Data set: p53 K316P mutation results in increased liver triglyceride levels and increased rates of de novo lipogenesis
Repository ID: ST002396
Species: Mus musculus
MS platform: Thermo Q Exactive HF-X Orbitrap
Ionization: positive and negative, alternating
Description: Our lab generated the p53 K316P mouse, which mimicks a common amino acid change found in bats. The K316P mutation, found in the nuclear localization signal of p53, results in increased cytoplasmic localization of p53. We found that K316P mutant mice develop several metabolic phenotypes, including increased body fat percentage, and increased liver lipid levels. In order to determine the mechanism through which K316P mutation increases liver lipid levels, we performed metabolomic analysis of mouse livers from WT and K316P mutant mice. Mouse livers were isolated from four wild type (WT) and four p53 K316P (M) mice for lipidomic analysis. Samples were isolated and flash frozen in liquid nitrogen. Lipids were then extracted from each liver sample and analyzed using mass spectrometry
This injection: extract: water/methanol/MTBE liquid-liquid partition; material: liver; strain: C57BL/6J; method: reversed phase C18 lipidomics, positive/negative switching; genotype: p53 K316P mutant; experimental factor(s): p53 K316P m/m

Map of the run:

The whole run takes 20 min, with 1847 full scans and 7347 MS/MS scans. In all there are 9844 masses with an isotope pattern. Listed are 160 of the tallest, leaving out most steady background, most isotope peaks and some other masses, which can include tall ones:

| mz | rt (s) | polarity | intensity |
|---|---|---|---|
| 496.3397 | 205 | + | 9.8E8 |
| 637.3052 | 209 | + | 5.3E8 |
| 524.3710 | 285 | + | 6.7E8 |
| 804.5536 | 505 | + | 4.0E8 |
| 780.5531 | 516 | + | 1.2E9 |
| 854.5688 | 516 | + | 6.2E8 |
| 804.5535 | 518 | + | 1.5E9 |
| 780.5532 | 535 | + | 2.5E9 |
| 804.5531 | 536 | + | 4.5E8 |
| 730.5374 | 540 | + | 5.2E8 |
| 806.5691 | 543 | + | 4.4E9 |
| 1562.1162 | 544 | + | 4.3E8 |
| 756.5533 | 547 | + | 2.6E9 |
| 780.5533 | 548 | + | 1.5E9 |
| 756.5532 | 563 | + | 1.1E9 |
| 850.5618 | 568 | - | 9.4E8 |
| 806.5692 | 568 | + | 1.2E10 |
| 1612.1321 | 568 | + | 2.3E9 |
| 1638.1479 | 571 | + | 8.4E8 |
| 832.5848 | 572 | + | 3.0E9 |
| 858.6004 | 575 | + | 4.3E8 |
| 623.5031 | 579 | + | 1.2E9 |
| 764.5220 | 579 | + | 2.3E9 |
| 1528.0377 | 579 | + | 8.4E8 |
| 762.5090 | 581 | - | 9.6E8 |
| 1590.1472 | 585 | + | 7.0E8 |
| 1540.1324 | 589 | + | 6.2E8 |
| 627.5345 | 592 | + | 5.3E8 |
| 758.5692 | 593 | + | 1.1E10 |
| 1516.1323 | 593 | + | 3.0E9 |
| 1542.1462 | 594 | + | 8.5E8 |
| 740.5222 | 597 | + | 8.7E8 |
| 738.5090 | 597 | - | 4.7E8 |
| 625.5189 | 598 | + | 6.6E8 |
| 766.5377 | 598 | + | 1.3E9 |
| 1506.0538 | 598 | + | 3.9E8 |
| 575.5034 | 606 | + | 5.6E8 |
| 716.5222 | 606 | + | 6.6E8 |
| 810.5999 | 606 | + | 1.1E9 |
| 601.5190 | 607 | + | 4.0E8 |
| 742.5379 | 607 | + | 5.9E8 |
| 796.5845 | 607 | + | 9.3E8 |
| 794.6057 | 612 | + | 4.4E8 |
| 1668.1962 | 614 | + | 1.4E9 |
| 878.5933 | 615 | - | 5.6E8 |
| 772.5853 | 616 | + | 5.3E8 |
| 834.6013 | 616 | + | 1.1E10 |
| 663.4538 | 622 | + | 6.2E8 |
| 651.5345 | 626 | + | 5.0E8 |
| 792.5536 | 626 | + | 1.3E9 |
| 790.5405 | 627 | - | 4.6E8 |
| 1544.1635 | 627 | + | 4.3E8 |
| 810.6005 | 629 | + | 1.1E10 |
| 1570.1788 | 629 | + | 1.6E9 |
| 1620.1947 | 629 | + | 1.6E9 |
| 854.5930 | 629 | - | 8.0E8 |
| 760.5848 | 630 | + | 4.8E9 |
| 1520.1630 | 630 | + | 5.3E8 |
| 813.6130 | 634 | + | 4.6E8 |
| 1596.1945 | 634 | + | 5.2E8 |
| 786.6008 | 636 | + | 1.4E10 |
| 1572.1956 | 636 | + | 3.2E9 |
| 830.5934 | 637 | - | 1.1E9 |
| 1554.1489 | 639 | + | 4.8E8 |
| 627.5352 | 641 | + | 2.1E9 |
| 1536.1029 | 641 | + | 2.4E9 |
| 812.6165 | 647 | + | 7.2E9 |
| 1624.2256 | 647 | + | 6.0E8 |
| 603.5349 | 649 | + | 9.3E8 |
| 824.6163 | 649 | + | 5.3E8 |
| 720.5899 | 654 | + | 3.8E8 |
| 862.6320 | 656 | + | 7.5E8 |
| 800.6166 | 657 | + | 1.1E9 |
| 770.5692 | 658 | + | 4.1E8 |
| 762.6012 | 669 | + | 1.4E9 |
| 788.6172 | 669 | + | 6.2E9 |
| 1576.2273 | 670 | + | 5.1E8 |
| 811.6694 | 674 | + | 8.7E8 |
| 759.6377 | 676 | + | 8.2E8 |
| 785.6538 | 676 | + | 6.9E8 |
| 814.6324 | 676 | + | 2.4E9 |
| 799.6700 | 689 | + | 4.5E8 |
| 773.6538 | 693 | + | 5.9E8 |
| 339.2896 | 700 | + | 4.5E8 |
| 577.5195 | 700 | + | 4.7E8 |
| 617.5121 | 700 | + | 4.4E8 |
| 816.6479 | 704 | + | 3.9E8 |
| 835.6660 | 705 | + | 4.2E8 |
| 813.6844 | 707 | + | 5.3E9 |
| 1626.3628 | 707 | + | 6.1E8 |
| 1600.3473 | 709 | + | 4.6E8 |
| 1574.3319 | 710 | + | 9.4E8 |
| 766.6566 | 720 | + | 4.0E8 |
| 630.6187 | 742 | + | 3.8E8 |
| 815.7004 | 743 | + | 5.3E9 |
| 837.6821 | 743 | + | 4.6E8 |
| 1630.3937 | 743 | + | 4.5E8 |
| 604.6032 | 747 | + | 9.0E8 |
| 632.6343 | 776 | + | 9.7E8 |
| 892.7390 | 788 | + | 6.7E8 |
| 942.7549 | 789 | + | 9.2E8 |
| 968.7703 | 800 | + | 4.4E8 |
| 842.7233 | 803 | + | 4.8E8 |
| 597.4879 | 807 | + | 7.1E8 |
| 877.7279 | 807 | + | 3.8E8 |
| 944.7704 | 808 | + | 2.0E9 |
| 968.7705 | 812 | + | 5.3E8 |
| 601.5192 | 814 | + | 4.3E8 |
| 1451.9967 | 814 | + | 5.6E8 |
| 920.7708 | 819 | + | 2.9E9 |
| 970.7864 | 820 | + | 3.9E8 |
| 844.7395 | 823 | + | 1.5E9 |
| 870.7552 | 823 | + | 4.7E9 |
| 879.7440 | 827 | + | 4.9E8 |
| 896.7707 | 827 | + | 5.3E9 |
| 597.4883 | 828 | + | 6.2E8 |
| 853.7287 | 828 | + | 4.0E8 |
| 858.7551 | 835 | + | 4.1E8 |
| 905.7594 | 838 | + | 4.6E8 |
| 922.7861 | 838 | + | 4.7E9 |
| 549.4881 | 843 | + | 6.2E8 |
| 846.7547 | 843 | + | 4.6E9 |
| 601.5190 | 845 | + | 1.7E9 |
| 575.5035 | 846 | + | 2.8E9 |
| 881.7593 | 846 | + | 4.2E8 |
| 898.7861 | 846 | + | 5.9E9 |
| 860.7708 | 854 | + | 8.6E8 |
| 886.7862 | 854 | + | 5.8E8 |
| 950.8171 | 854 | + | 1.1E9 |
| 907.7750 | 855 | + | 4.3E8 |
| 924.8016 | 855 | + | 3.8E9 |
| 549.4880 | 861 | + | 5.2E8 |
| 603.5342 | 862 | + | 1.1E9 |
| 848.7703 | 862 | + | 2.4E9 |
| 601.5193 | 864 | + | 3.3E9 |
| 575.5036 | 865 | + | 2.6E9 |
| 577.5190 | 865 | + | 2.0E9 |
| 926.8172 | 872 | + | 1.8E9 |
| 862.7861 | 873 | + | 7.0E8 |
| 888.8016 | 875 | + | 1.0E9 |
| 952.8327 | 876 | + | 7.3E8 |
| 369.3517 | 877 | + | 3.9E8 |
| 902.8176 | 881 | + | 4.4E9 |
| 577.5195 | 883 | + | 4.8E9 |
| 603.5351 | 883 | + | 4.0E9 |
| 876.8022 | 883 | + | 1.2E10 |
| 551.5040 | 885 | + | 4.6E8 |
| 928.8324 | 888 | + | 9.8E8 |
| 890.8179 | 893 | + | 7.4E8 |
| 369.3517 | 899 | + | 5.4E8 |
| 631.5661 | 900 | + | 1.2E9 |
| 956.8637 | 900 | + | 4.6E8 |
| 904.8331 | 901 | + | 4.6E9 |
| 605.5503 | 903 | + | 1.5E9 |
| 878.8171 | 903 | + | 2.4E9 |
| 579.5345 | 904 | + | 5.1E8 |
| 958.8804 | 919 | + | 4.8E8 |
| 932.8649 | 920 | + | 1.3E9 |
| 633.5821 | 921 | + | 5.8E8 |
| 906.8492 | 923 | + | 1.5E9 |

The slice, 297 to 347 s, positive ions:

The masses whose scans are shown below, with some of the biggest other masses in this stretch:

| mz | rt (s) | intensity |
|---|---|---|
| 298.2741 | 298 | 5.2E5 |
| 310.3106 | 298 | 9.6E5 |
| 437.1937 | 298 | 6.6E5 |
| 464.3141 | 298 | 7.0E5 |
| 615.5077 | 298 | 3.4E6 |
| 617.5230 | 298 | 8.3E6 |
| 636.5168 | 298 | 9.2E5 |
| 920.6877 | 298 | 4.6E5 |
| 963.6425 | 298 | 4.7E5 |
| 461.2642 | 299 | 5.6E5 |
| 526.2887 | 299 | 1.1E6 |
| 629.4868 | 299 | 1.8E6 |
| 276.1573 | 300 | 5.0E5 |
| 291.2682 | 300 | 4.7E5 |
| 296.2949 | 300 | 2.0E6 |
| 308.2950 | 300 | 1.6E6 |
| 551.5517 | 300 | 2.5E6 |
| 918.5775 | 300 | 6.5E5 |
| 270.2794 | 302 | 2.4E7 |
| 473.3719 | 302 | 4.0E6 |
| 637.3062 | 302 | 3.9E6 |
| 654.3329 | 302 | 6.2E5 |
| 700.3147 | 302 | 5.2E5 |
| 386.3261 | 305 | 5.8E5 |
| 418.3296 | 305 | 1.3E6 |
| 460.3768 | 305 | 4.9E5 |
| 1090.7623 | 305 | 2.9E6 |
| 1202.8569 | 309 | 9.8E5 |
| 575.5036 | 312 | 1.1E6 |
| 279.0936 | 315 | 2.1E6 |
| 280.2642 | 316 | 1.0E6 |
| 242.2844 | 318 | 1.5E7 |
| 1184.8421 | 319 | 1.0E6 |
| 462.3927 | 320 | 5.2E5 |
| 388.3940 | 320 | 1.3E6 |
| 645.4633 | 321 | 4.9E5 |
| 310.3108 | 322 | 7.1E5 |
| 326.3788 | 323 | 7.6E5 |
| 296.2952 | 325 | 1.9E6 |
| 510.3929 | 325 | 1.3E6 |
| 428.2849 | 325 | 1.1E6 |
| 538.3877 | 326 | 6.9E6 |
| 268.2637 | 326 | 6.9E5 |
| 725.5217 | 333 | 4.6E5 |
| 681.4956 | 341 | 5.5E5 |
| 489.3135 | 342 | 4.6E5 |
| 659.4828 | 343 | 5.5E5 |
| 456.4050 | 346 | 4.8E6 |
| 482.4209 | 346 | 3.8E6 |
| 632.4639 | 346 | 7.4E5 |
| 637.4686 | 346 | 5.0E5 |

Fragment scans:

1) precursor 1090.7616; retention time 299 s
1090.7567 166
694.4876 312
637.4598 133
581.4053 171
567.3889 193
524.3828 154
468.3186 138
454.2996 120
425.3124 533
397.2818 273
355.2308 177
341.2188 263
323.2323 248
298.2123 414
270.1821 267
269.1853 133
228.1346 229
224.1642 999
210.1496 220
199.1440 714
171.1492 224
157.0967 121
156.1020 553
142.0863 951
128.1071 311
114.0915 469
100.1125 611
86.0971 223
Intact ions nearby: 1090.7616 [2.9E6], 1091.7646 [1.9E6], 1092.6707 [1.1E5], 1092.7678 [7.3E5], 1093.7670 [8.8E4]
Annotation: Likely formula C55H99N11O11 ([M+H]+, ion C55H100N11O11+).
Ranked candidates for C55H99N11O11 [M+H]+: CCC1NC(=O)CN(C)C(=O)C(C(C)C)N(C)C(=O)C(CC(C)C)N(C)C(=O)C(CC(C)C)N(C)C(=O)C(C)NC(=O)C(C)NC(=O)C(CC(C)C)N(C)C(=O)C(C(C)C)NC(=O)C(CC(C)C)N(C)C(=O)CN(C)C1=O 0.17; none of these 0.83
Peak assignments: 1090.7567: precursor; 355.2308: C12H31N6O6+; 323.2323: C14H27N8O+; 270.1821: C13H24N3O3+; 228.1346: C10H18N3O3+; 224.1642: C11H20N4O+•; 210.1496: C12H20NO2+; 199.1440: C10H19N2O2+; 171.1492: C9H19N2O+; 156.1020: C8H14NO2+; 142.0863: C7H12NO2+; 128.1071: C7H14NO+; 114.0915: C6H12NO+; 100.1125: C6H14N+; 86.0971: C5H12N+

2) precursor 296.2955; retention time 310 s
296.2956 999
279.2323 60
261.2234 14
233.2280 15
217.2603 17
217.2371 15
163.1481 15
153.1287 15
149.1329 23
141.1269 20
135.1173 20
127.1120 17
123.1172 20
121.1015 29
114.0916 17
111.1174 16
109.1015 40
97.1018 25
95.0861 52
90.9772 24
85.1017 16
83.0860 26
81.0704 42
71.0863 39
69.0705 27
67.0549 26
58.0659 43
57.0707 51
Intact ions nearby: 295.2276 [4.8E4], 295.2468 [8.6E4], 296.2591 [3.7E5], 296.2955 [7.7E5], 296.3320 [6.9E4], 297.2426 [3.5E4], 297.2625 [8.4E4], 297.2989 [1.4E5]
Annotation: The ion is C19H38NO+.
Peak assignments: 296.2956: precursor; 233.2280: C17H29+; 153.1287: C10H17O+; 149.1329: C11H17+; 135.1173: C10H15+; 127.1120: C8H15O+; 123.1172: C9H15+; 121.1015: C9H13+; 114.0916: C6H12NO+; 111.1174: C8H15+; 109.1015: C8H13+; 97.1018: C7H13+; 95.0861: C7H11+; 85.1017: C6H13+; 83.0860: C6H11+; 81.0704: C6H9+; 71.0863: C5H11+; 69.0705: C5H9+; 67.0549: C5H7+; 58.0659: C3H8N+; 57.0707: C4H9+

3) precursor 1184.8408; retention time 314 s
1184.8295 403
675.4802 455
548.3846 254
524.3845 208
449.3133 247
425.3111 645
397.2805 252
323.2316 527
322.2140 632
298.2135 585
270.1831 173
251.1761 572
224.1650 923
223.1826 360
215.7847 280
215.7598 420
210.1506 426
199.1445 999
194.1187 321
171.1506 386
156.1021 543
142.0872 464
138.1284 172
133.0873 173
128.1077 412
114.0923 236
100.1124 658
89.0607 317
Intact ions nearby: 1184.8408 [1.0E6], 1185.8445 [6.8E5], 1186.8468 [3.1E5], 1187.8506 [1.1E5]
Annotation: The ion is C62H110N11O11+.
Peak assignments: 1184.8295: precursor; 323.2316: C14H27N8O+; 322.2140: C17H28N3O3+; 298.2135: C15H28N3O3+; 270.1831: C13H24N3O3+; 251.1761: C14H23N2O2+; 224.1650: C13H22NO2+; 210.1506: C12H20NO2+; 199.1445: C10H19N2O2+; 194.1187: C11H16NO2+; 171.1506: C9H19N2O+; 156.1021: C8H14NO2+; 142.0872: C7H12NO2+; 138.1284: C9H16N+; 128.1077: C7H14NO+; 114.0923: C6H12NO+; 100.1124: C6H14N+

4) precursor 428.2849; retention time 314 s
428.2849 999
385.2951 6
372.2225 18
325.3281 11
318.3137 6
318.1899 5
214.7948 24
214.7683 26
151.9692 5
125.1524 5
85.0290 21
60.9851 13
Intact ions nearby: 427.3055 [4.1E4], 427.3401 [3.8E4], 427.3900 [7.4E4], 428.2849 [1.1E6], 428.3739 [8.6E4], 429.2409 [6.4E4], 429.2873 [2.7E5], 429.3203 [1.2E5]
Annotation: Mass differences fit C4H8 to 372.2225. By mass alone: 85.0290 C4H5O2+.

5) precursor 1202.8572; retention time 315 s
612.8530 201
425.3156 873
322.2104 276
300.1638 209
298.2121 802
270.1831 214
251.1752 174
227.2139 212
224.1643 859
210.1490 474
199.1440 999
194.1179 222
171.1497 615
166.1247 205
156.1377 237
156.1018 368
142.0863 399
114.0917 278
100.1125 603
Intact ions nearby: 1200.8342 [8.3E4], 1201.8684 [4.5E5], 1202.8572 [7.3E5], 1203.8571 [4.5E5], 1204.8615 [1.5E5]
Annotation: By mass alone: 171.1497 C9H19N2O+, 114.0917 C6H12NO+, 100.1125 C6H14N+.

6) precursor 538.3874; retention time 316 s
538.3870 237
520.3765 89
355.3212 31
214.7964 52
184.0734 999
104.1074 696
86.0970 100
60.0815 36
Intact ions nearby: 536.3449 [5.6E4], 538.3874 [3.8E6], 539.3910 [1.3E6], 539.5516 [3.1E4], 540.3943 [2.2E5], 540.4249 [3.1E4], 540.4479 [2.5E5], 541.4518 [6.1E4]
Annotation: Lipid: LPC 19:0 (C27H56NO7P, [M+H]+).
Peak assignments: 538.3870: precursor; 520.3765: C27H55NO6P+ (loss of H2O); 184.0734: C5H15NO4P+; 104.1074: C5H14NO+; 86.0970: C5H12N+

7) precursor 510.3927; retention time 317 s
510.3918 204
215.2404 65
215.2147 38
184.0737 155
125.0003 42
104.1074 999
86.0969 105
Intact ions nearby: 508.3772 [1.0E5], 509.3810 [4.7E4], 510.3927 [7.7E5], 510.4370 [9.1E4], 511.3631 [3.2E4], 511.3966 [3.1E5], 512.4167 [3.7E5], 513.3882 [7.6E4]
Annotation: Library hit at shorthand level: LPC O-18:0 | C26H56NO6P | [M+H]+. Belongs to ether lysophosphatidylcholine.
Peak assignments: 510.3918: precursor; 184.0737: C5H15NO4P+; 125.0003: C2H6O4P+; 104.1074: C5H14NO+; 86.0969: C5H12N+

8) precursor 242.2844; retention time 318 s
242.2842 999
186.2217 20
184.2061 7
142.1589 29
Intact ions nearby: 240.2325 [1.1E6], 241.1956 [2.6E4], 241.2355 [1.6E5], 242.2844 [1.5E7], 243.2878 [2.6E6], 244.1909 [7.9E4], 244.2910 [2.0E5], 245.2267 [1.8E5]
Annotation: Likely Tetrabutylammonium, CCCC[N+](CCCC)(CCCC)CCCC or a close isomer (C16H36N, [M]+). Class: Organonitrogen compounds.
Ranked candidates for C16H36N [M]+: Tetrabutylammonium, CCCC[N+](CCCC)(CCCC)CCCC 0.48; none of these 0.52
Peak assignments: 242.2842: precursor; 186.2217: C12H28N+ (loss of C4H8); 184.2061: C12H26N+ (loss of C4H10); 142.1589: C9H20N+

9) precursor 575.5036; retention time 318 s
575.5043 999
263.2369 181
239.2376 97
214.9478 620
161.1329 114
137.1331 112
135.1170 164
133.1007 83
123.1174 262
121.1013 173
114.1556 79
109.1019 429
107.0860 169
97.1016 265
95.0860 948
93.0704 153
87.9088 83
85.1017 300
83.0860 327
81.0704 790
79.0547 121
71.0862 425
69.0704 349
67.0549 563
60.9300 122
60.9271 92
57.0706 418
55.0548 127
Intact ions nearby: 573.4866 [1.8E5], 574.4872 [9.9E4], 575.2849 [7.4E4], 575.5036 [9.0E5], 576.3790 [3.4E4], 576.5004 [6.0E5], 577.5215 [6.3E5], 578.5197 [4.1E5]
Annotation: Likely formula C37H68O5 ([M+H-H2O]+, ion C37H67O4+). Class: Glycerolipids.
Peak assignments: 575.5043: precursor; 263.2369: C18H31O+; 239.2376: C16H31O+; 161.1329: C12H17+; 137.1331: C10H17+; 135.1170: C10H15+; 133.1007: C10H13+; 123.1174: C9H15+; 121.1013: C9H13+; 109.1019: C8H13+; 107.0860: C8H11+; 97.1016: C7H13+; 95.0860: C7H11+; 93.0704: C7H9+; 85.1017: C6H13+; 83.0860: C6H11+; 81.0704: C6H9+; 79.0547: C6H7+; 71.0862: C5H11+; 69.0704: C5H9+; 67.0549: C5H7+; 57.0706: C4H9+; 55.0548: C4H7+

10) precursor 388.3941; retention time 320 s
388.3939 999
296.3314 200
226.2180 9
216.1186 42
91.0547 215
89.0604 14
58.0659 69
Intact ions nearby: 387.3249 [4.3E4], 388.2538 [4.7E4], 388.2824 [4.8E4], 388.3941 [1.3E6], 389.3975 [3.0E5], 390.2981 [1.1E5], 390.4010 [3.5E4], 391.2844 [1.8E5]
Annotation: The ion is C27H50N+. Class: Benzene and substituted derivatives.
Peak assignments: 388.3939: precursor; 296.3314: C20H42N+ (loss of C7H8); 91.0547: C7H7+; 58.0659: C3H8N+

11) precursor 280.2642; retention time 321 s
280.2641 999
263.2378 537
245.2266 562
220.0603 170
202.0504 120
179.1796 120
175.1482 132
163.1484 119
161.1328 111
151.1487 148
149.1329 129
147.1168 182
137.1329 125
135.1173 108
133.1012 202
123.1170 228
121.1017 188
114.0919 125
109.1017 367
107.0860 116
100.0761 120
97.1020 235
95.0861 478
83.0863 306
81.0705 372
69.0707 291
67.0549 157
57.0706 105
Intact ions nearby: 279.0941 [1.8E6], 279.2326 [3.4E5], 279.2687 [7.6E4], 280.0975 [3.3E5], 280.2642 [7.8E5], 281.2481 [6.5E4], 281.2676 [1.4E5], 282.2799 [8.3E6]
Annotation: The ion is C18H34NO+. Class: Fatty Acyls.
Peak assignments: 280.2641: precursor; 263.2378: C18H31O+ (loss of NH3); 245.2266: C18H29+ (loss of H2O + NH3); 179.1796: C13H23+; 163.1484: C12H19+; 151.1487: C11H19+; 149.1329: C11H17+; 147.1168: C11H15+; 137.1329: C10H17+; 135.1173: C10H15+; 133.1012: C10H13+; 123.1170: C9H15+; 121.1017: C9H13+; 114.0919: C6H12NO+; 109.1017: C8H13+; 107.0860: C8H11+; 100.0761: C5H10NO+; 97.1020: C7H13+; 95.0861: C7H11+; 83.0863: C6H11+; 81.0705: C6H9+; 69.0707: C5H9+; 67.0549: C5H7+; 57.0706: C4H9+

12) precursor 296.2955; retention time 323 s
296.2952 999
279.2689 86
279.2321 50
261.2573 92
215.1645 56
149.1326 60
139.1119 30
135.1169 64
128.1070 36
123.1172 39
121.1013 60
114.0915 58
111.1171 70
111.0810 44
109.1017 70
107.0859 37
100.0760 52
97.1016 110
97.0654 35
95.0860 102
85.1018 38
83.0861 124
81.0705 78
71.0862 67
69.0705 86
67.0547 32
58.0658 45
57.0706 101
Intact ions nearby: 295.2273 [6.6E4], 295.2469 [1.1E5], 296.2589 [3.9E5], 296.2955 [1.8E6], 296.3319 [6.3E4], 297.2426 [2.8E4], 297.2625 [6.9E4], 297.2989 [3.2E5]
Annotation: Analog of FA 18:1 amide; mass difference +14.0157, +CH2. Formula C19H37NO, [M+H]+. Probably one more CH2 (methylated form or homolog); the site is not known.
Peak assignments: 296.2952: precursor; 279.2689: C19H35O+ (loss of NH3); 149.1326: C11H17+; 139.1119: C9H15O+; 135.1169: C10H15+; 128.1070: C7H14NO+; 123.1172: C9H15+; 121.1013: C9H13+; 114.0915: C6H12NO+; 111.1171: C8H15+; 111.0810: C7H11O+; 109.1017: C8H13+; 107.0859: C8H11+; 100.0760: C5H10NO+; 97.1016: C7H13+; 97.0654: C6H9O+; 95.0860: C7H11+; 85.1018: C6H13+; 83.0861: C6H11+; 81.0705: C6H9+; 71.0862: C5H11+; 69.0705: C5H9+; 67.0547: C5H7+; 57.0706: C4H9+

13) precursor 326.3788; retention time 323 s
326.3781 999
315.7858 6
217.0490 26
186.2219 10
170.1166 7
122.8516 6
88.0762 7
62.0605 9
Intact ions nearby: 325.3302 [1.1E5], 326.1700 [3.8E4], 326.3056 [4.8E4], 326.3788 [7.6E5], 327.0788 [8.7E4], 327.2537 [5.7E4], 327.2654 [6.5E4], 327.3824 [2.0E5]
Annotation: Ion formula probably C22H48N+.

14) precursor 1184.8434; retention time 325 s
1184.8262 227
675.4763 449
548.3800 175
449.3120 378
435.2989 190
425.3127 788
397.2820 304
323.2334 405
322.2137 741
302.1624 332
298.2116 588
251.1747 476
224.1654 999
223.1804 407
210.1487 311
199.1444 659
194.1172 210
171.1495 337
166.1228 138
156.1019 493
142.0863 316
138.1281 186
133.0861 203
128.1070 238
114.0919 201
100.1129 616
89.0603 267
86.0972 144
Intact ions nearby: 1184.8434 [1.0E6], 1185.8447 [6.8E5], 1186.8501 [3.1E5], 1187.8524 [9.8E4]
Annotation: [M+H]+ of C62H109N11O11; a weak lead is CC=CCC(C)C=C1C(=O)NC(CC)C(=O)N(C)CC(=O)N(C)C(CC(C)C)C(=O)NC(C(C)C)C(=O)N(C)C(CC(C)C)C(=O)NC(C)C(=O)NC(C)C(=O)N(C)C(CC(C)C)C(=O)N(C)C(CC(C)C)C(=O)N(C)C(C(C)C)C(=O)N1C or something close to it.
Ranked candidates: CC=CCC(C)C=C1C(=O)NC(CC)C(=O)N(C)CC(=O)N(C)C(CC(C)C)C(=O)NC(C(C)C)C(=O)N(C)C(CC(C)C)C(=O)NC(C)C(=O)NC(C)C(=O)N(C)C(CC(C)C)C(=O)N(C)C(CC(C)C)C(=O)N(C)C(C(C)C)C(=O)N1C as [M+H]+ 0.21; CC=CCC(C)C1CC(C)C2C(=O)N(C)C1C(=O)NC(CC)C(=O)N(C)CC(=O)N(C)C(CC(C)C)C(=O)NC(C(C)C)C(=O)N(C)C(CC(C)C)C(=O)NC(C)C(=O)NC(C)C(=O)N(C)C(CC(C)C)C(=O)N(C)C(CC(C)C)C(=O)N2C as [M+H]+ 0.05; Isocyclosporin A, CC=CCC(C)C1OC(=O)C(C(C)C)N(C)C(=O)C(CC(C)C)N(C)C(=O)C(CC(C)C)N(C)C(=O)C(C)NC(=O)C(C)NC(=O)C(CC(C)C)N(C)C(=O)C(C(C)C)NC(=O)C(CC(C)C)N(C)C(=O)CN(C)C(=O)C(CC)NC(=O)C1NC as [M+H-H2O]+ 0.03; none of these 0.71
Peak assignments: 323.2334: C18H31N2O3+; 322.2137: C17H28N3O3+; 302.1624: C15H20N5O2+; 298.2116: C11H24N9O+; 224.1654: C13H22NO2+; 223.1804: C13H23N2O+; 199.1444: C10H19N2O2+; 194.1172: C9H14N4O+•; 171.1495: C9H19N2O+; 166.1228: C10H16NO+; 156.1019: C8H14NO2+; 142.0863: C7H12NO2+; 138.1281: C9H16N+; 128.1070: C7H14NO+; 114.0919: C6H12NO+; 100.1129: C6H14N+; 86.0972: C5H12N+

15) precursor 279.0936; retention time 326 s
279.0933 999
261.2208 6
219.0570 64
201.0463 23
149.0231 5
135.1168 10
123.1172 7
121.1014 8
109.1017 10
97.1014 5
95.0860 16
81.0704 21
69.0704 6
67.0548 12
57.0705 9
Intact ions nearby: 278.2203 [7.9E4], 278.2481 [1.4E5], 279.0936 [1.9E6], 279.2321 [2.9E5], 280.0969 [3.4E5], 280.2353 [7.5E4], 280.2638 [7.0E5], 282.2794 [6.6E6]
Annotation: The ion is C18H16OP+.

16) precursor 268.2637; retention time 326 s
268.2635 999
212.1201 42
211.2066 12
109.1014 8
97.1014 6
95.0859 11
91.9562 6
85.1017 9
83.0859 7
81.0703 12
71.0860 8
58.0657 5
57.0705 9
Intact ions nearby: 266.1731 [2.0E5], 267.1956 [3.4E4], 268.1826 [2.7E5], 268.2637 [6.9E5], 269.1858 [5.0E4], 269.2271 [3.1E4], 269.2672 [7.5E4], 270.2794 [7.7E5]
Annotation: The ion is C17H34NO+.
Peak assignments: 268.2635: precursor; 211.2066: C14H27O+ (loss of C3H7N); 109.1014: C8H13+; 97.1014: C7H13+; 95.0859: C7H11+; 85.1017: C6H13+; 83.0859: C6H11+; 81.0703: C6H9+; 71.0860: C5H11+; 58.0657: C3H8N+; 57.0705: C4H9+

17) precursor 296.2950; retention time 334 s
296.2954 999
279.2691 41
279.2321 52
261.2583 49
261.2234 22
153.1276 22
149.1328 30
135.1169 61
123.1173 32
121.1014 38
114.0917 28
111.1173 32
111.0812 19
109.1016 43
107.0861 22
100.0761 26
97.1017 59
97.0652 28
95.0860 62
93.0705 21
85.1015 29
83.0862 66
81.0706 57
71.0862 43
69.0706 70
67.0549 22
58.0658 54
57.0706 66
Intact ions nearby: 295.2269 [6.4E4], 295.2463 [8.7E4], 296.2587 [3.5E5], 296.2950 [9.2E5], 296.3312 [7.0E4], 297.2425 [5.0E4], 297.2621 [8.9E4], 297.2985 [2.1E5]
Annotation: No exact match. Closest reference: FA 22:1 amide ([M+H]+ 338.3417), shifted by -42.0470 (-C3H6). Formula C19H37NO, [M+H]+. Suggests C3H6 fewer (shorter chain). The link is tentative.
Peak assignments: 296.2954: precursor; 279.2691: C19H35O+ (loss of NH3); 261.2583: C19H33+ (loss of H2O + NH3); 153.1276: C10H17O+; 149.1328: C11H17+; 135.1169: C10H15+; 123.1173: C9H15+; 121.1014: C9H13+; 114.0917: C6H12NO+; 111.1173: C8H15+; 111.0812: C7H11O+; 109.1016: C8H13+; 107.0861: C8H11+; 100.0761: C5H10NO+; 97.1017: C7H13+; 97.0652: C6H9O+; 95.0860: C7H11+; 93.0705: C7H9+; 85.1015: C6H13+; 83.0862: C6H11+; 81.0706: C6H9+; 71.0862: C5H11+; 69.0706: C5H9+; 67.0549: C5H7+; 57.0706: C4H9+

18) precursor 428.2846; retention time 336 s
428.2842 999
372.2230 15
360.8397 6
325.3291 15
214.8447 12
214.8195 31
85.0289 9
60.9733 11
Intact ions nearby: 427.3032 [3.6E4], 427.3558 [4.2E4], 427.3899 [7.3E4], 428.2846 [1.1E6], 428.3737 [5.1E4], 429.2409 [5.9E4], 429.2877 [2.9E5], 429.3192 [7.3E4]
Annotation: Mass differences fit C4H8 to 372.2230. By mass alone: 85.0289 C4H5O2+.

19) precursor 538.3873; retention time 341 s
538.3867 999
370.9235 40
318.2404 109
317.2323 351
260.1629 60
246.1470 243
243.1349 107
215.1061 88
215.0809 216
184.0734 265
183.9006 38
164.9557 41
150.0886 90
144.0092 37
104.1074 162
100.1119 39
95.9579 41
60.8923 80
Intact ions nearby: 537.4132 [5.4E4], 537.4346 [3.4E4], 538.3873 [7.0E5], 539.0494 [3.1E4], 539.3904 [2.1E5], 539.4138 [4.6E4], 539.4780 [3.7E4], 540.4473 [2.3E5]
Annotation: lysophosphatidylcholine; LPC 19:0; C27H56NO7P; [M+H]+.
Peak assignments: 538.3867: precursor; 184.0734: C5H15NO4P+; 104.1074: C5H14NO+; 100.1119: C6H14N+

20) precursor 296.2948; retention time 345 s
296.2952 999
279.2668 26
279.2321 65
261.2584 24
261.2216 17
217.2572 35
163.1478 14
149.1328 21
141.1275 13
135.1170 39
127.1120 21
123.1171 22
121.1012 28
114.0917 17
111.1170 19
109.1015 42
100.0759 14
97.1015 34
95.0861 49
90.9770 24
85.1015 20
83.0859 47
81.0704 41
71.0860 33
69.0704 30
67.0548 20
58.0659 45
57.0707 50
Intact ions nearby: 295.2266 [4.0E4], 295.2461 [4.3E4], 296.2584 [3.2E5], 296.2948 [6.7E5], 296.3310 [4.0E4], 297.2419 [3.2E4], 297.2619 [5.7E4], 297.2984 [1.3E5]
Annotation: The ion is C19H38NO+.
Peak assignments: 296.2952: precursor; 261.2584: C19H33+ (loss of H2O + NH3); 149.1328: C11H17+; 141.1275: C9H17O+; 135.1170: C10H15+; 127.1120: C8H15O+; 123.1171: C9H15+; 121.1012: C9H13+; 114.0917: C6H12NO+; 111.1170: C8H15+; 109.1015: C8H13+; 100.0759: C5H10NO+; 97.1015: C7H13+; 95.0861: C7H11+; 85.1015: C6H13+; 83.0859: C6H11+; 81.0704: C6H9+; 71.0860: C5H11+; 69.0704: C5H9+; 67.0548: C5H7+; 58.0659: C3H8N+; 57.0707: C4H9+

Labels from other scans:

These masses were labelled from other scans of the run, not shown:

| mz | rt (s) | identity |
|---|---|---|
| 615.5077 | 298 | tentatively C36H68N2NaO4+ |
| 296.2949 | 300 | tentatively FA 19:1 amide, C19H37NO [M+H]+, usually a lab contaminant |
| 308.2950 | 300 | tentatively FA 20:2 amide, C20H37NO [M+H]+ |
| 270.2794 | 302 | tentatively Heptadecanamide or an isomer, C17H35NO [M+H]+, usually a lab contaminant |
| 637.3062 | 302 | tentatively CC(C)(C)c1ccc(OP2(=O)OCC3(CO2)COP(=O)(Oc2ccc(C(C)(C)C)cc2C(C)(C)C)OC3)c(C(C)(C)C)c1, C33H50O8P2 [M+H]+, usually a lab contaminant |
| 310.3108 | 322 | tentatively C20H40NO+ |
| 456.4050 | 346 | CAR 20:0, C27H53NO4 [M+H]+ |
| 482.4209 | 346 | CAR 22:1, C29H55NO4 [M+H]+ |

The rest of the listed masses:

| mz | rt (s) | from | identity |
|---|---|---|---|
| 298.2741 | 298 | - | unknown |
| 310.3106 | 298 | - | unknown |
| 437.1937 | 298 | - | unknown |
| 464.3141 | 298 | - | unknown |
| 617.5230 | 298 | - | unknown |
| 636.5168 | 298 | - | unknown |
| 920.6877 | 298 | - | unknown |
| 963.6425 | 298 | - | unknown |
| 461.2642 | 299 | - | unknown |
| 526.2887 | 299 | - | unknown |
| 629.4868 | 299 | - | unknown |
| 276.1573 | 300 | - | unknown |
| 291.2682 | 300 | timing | probably [M+H-NH3]+ of the molecule that gives 308.2950 (tentatively FA 20:2 amide) |
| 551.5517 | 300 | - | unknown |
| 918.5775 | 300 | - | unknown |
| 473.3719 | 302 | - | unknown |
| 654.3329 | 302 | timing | probably [M+NH4]+ of the molecule that gives 637.3062 (C33H50O8P2), usually a lab contaminant |
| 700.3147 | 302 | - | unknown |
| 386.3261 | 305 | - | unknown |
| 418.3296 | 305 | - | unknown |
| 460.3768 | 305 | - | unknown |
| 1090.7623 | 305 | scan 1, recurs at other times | probably C55H99N11O11 [M+H]+ (perhaps background, or a peak's tail) |
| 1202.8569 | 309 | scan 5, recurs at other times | unknown (perhaps background, or a peak's tail) |
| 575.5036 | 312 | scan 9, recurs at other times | probably C37H68O5 [M+H-H2O]+ (perhaps background, or a peak's tail) |
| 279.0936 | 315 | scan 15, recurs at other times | probably C18H16OP+ (perhaps background, or a peak's tail) |
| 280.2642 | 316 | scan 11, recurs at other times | C18H34NO+ (perhaps background, or a peak's tail) |
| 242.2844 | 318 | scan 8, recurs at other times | likely Tetrabutylammonium or an isomer, C16H36N [M]+, usually a lab contaminant (perhaps background, or a peak's tail) |
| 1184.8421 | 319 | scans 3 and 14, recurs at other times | tentatively CC=CCC(C)C=C1C(=O)NC(CC)C(=O)N(C)CC(=O)N(C)C(CC(C)C)C(=O)NC(C(C)C)C(=O)N(C)C(CC(C)C)C(=O)NC(C)C(=O)NC(C)C(=O)N(C)C(CC(C)C)C(=O)N(C)C(CC(C)C)C(=O)N(C)C(C(C)C)C(=O)N1C or an isomer, C62H109N11O11 [M+H]+ (perhaps background, or a peak's tail) |
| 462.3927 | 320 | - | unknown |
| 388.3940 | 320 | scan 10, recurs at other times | C27H50N+ (perhaps background, or a peak's tail) |
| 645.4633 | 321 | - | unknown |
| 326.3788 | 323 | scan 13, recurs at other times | tentatively C22H48N+ (perhaps background, or a peak's tail) |
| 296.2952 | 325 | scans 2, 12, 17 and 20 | probably C19H37NO [M+H]+ |
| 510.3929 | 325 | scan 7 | putatively LPC O-18:0, C26H56NO6P [M+H]+ |
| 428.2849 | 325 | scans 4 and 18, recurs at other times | unknown (perhaps background, or a peak's tail) |
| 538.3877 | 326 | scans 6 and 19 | LPC 19:0, C27H56NO7P [M+H]+ |
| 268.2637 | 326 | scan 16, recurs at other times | C17H34NO+ (perhaps background, or a peak's tail) |
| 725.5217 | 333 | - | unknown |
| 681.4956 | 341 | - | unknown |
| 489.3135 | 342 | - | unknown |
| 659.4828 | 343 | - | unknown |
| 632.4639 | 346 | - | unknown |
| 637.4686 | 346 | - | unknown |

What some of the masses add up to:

- At 300 s, 2 masses probably come from one molecule, tentatively FA 20:2 amide (C20H37NO): 308.2950 [M+H]+ and 291.2682 [M+H-NH3]+.
- At 302 s, 2 masses probably come from one molecule, tentatively CC(C)(C)c1ccc(OP2(=O)OCC3(CO2)COP(=O)(Oc2ccc(C(C)(C)C)cc2C(C)(C)C)OC3)c(C(C)(C)C)c1 (C33H50O8P2), usually a lab contaminant: 637.3062 [M+H]+ and 654.3329 [M+NH4]+.